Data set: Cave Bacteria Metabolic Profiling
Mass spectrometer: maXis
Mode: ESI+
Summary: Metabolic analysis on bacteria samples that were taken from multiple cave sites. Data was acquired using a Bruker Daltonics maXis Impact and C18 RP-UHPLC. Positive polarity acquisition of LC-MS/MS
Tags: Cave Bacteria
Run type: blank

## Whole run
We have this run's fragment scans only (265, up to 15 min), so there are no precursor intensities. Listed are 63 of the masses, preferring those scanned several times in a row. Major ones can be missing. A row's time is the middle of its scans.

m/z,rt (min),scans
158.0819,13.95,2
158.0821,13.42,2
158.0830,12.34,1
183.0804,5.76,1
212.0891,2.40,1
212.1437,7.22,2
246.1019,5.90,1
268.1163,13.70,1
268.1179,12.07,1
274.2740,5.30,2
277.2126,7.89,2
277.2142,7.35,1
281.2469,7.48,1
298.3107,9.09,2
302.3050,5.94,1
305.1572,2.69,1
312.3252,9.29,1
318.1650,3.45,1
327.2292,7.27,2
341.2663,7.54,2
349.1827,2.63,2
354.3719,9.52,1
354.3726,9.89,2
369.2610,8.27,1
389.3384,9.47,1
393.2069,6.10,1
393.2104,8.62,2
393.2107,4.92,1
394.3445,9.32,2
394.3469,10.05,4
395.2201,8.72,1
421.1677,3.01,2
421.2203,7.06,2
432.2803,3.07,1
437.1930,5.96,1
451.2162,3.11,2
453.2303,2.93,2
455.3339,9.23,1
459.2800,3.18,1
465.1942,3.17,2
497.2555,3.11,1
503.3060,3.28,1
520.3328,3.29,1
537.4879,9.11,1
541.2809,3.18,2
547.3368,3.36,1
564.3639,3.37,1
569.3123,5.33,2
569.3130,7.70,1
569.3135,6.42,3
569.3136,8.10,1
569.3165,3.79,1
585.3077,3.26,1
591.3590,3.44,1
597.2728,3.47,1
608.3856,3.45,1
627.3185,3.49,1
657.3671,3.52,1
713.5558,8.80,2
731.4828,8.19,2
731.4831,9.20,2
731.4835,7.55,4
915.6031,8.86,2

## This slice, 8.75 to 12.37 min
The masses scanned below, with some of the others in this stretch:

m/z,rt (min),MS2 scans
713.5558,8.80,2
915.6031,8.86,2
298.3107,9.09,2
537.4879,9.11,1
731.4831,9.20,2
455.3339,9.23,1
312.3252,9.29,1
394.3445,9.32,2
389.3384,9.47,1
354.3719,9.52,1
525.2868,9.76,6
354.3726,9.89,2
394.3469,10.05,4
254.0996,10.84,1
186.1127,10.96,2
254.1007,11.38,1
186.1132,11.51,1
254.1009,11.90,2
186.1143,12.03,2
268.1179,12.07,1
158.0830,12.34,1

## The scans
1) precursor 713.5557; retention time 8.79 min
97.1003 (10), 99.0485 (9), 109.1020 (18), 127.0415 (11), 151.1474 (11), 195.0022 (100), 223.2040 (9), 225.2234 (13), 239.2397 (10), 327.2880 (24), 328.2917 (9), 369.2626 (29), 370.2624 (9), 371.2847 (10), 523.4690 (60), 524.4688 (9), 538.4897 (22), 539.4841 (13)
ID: By mass alone: 109.1020 C8H13+, 97.1003 C7H13+.

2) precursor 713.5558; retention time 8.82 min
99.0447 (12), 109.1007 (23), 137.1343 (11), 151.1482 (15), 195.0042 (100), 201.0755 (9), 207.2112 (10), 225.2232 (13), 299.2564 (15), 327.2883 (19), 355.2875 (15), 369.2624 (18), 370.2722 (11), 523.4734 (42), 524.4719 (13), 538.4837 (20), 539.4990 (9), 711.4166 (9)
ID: By mass alone: 137.1343 C10H17+.

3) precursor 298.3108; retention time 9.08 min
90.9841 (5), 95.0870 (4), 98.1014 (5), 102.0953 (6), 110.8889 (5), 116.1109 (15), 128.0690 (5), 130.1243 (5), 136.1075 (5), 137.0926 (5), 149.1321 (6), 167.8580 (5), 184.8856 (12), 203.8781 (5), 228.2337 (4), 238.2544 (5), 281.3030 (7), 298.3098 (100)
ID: Ion formula probably C19H40NO+.

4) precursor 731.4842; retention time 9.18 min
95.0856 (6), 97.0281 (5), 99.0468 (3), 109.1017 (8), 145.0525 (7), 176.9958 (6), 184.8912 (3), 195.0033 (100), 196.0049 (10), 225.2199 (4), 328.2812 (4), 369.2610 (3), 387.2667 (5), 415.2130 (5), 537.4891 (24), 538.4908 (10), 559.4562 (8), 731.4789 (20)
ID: Ion C37H73NaO10P+, likely [M+Na]+ of C37H73O10P; structure open. Confidence 0.86. Likely class: Glycerophospholipids.
Assigned peaks: 95.0856 = C7H11+ | 97.0281 = C5H5O2+ | 109.1017 = C8H13+ | 415.2130 = C17H36O9P+ | 731.4789 = C37H73NaO10P+ (precursor)

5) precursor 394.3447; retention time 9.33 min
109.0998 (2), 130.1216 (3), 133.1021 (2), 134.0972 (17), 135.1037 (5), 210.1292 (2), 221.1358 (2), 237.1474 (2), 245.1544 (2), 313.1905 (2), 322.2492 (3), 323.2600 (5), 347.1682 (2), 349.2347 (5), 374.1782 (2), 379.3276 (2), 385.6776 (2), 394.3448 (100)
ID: Ion formula probably C28H44N+. A better scan would help confirm this.

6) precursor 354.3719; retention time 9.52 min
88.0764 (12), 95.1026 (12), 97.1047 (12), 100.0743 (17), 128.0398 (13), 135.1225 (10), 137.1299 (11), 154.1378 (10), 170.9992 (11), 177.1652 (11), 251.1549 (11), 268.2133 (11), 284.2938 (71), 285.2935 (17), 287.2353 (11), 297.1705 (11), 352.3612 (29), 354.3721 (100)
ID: Ion formula probably C23H48NO+. A better scan would help confirm this.

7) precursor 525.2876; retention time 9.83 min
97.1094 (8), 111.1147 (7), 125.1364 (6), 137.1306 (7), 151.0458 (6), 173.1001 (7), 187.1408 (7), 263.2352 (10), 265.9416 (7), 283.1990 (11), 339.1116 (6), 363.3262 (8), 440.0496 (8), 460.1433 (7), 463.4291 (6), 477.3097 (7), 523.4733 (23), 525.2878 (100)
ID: Not annotated.

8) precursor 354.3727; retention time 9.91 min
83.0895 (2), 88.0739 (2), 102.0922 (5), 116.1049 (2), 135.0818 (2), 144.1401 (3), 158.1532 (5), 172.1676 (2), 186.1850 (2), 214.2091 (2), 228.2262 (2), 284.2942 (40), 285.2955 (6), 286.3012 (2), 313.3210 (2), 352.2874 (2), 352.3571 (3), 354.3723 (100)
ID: Ion C23H48NO+, likely [M+H]+ of C23H47NO; structure open. Confidence 0.91. Likely class: Fatty Acyls.
Assigned peaks: 88.0739 = C4H10NO+ | 102.0922 = C5H12NO+ | 144.1401 = C8H18NO+ | 158.1532 = C9H20NO+ | 186.1850 = C11H24NO+ | 284.2942 = C18H38NO+ loss of C5H10 | 354.3723 = C23H48NO+ (precursor)
Ranked candidates for C23H47NO [M+H]+: amylamine-C18:0, CCCCCCCCCCCCCCCCCC(=O)NCCCCC, p=23% | N-(3-methylbutyl)octadecanamide, CCCCCCCCCCCCCCCCCC(=O)NCCC(C)C, p=13% | CCCCCCCCCCCCCCCCCC(=O)NCC(C)CC (in silico), p=9% | other, p=55%

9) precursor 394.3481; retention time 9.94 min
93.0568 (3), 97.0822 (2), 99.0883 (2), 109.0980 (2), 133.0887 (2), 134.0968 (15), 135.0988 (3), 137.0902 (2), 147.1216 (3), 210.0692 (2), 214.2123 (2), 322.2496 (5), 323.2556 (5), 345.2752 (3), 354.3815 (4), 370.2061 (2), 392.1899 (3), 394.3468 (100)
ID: Likely DODPA, CC(C)(C)CC(C)(C)c1ccc(Nc2ccc(C(C)(C)CC(C)(C)C)cc2)cc1 (C28H43N, [M+H]+).

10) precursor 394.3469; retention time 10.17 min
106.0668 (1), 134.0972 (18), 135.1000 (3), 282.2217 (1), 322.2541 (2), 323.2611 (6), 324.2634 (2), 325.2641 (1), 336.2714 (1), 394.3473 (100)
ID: Likely DODPA, CC(C)(C)CC(C)(C)c1ccc(Nc2ccc(C(C)(C)CC(C)(C)C)cc2)cc1 (C28H43N, [M+H]+). Confidence 0.71. Likely class: Benzene and substituted derivatives.
Assigned peaks: 134.0972 = C9H12N+ | 282.2217 = C20H28N+ | 322.2541 = C23H32N+ loss of C5H12 | 394.3473 = C28H44N+ (precursor)
Ranked candidates for C28H43N [M+H]+: DODPA, CC(C)(C)CC(C)(C)c1ccc(Nc2ccc(C(C)(C)CC(C)(C)C)cc2)cc1, p=71% | CCCCCC(C)(C)c1ccc(Nc2ccc(C(C)(C)CCCCC)cc2)cc1, p=12% | CCC(C)(C)C(C)(C)c1ccc(Nc2ccc(C(C)(C)C(C)(C)CC)cc2)cc1, p=4% | other, p=13%

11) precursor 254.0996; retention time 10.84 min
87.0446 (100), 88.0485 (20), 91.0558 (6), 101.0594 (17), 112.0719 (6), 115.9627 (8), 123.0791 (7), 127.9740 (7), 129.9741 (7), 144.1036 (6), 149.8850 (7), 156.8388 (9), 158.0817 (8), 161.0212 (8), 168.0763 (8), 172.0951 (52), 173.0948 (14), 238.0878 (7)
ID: Ion C10H17NNaO5+, likely [M+Na]+ of C10H17NO5; structure open. Confidence 0.75. Likely class: Carboxylic acids and derivatives. A better scan would help confirm this.
Assigned peaks: 87.0446 = C4H7O2+ | 91.0558 = C7H7+ | 101.0594 = C5H9O2+ | 112.0719 = C4H11NNaO+ | 129.9741 = CHNNaO5+ | 144.1036 = C7H14NO2+ | 158.0817 = C7H12NO3+ loss of C3H5NaO2
Ranked candidates for C10H17NO5 [M+Na]+: 2-[acetyl(2-acetyloxyethyl)amino]ethyl acetate, CC(=O)OCCN(CCOC(C)=O)C(C)=O, p=37% | other, p=63%

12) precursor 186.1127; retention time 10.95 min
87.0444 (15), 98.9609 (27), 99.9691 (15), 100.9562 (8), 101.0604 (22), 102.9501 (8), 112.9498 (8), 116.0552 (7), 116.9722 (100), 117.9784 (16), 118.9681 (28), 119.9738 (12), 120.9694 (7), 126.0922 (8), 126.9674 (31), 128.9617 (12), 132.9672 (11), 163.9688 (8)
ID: Ion formula probably C9H16NO3+. The call may need more than this one scan. Some main peaks are unassigned, so the spectrum may be mixed.

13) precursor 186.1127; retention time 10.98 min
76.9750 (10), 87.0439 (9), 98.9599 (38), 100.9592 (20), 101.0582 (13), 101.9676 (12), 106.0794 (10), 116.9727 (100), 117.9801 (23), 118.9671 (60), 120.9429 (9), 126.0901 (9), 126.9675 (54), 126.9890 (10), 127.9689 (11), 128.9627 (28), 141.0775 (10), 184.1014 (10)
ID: Ion formula probably C9H16NO3+. The call may need more than this one scan. Some main peaks are unassigned, so the spectrum may be mixed.

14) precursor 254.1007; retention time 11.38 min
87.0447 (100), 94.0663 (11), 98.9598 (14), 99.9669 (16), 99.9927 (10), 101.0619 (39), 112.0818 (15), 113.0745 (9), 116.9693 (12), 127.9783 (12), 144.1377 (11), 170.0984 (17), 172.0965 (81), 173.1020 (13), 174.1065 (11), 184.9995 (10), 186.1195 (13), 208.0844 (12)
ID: Ion formula probably C10H17NNaO5+. A better scan would help confirm this.

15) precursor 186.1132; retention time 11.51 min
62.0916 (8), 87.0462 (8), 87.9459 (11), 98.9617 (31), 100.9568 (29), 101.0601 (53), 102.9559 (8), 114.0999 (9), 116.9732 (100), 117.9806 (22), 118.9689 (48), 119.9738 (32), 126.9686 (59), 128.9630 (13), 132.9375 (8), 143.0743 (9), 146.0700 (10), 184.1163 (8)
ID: Ion formula probably C9H16NO3+. The call may need more than this one scan. Some main peaks are unassigned, so the spectrum may be mixed.

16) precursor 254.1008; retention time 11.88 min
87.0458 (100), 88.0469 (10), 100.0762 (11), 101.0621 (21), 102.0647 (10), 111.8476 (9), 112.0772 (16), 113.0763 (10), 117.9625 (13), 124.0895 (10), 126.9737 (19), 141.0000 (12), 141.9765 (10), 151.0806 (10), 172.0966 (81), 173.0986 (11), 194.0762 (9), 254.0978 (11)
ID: [M+Na]+ of C10H17NO5; best candidate, uncertain: 2-[acetyl(2-acetyloxyethyl)amino]ethyl acetate, CC(=O)OCCN(CCOC(C)=O)C(C)=O. A better scan would help confirm this. Confidence 0.59.
Assigned peaks: 87.0458 = C4H7O2+ | 100.0762 = C5H10NO+ | 112.0772 = C6H10NO+ | 141.9765 = C2HNNaO5+ | 254.0978 = C10H17NNaO5+ (precursor)
Ranked candidates for C10H17NO5 [M+Na]+: 2-[acetyl(2-acetyloxyethyl)amino]ethyl acetate, CC(=O)OCCN(CCOC(C)=O)C(C)=O, p=59% | other, p=41%

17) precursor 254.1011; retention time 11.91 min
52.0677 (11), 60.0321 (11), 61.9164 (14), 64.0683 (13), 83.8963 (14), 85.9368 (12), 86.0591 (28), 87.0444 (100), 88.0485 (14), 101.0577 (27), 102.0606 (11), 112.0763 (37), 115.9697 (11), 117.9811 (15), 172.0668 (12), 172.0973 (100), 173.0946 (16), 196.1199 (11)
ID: Ion formula probably C10H17NNaO5+. Confidence 0.79. Likely class: Carboxylic acids and derivatives. A better scan would help confirm this.
Assigned peaks: 86.0591 = C4H8NO+ | 87.0444 = C4H7O2+ | 112.0763 = C6H10NO+ | 172.0973 = C8H14NO3+ loss of C2H3NaO2

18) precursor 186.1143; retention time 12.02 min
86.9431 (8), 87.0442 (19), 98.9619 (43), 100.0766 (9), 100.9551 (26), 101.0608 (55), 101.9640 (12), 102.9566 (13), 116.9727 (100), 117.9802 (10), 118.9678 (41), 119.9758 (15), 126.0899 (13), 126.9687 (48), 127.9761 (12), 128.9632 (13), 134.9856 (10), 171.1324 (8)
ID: Ion formula probably C9H16NO3+. The call may need more than this one scan. Some main peaks are unassigned, so the spectrum may be mixed.

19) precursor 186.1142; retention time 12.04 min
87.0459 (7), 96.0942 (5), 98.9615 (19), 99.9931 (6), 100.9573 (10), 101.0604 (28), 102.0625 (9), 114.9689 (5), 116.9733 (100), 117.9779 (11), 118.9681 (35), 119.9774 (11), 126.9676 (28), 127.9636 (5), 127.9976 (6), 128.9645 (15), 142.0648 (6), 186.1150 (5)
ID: Ion formula probably C9H16NO3+. The call may need more than this one scan. Some main peaks are unassigned, so the spectrum may be mixed.

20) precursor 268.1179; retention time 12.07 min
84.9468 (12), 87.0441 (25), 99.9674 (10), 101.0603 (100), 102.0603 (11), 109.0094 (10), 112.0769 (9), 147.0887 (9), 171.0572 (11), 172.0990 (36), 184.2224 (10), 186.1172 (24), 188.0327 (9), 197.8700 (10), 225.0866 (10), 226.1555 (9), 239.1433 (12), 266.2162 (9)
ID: Ion formula probably C13H18NO5+. Confidence 0.54.
Assigned peaks: 87.0441 = C4H7O2+ | 101.0603 = C5H9O2+ | 112.0769 = C6H10NO+ | 172.0990 = C8H14NO3+ loss of C5H4O2 | 188.0327 = C10H6NO3+

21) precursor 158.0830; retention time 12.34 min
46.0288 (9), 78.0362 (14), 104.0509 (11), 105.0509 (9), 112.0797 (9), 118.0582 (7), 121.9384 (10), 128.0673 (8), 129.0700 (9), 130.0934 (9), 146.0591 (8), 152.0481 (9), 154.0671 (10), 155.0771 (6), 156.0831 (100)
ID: Ion formula probably C7H12NO3+. A better scan would help confirm this. Some main peaks are unassigned, so the spectrum may be mixed.

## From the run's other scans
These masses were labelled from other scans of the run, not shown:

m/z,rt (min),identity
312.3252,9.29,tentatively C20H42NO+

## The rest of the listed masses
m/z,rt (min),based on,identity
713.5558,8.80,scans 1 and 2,unassigned
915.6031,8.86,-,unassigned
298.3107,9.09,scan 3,tentatively C19H40NO+
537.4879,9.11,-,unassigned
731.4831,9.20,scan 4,probably C37H73O10P [M+Na]+
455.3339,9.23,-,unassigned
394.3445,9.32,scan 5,tentatively C28H44N+
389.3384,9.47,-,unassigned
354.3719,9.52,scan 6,tentatively C23H48NO+
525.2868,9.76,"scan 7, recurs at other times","unassigned (perhaps background, or a peak's tail)"
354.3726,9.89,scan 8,probably C23H47NO [M+H]+
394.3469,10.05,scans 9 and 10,"likely DODPA, C28H43N [M+H]+, usually a lab contaminant"
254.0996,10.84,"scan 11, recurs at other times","probably C10H17NO5 [M+Na]+ (perhaps background, or a peak's tail)"
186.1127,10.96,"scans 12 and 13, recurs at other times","tentatively C9H16NO3+ (the spectrum may be mixed) (perhaps background, or a peak's tail)"
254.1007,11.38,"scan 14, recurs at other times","tentatively C10H17NNaO5+ (perhaps background, or a peak's tail)"
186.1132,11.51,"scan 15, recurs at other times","tentatively C9H16NO3+ (the spectrum may be mixed) (perhaps background, or a peak's tail)"
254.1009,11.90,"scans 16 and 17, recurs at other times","tentatively 2-[acetyl(2-acetyloxyethyl)amino]ethyl acetate, C10H17NO5 [M+Na]+, usually a lab contaminant (perhaps background, or a peak's tail)"
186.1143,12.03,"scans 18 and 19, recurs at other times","tentatively C9H16NO3+ (the spectrum may be mixed) (perhaps background, or a peak's tail)"
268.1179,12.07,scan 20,tentatively C13H18NO5+
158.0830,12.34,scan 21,tentatively C7H12NO3+ (the spectrum may be mixed)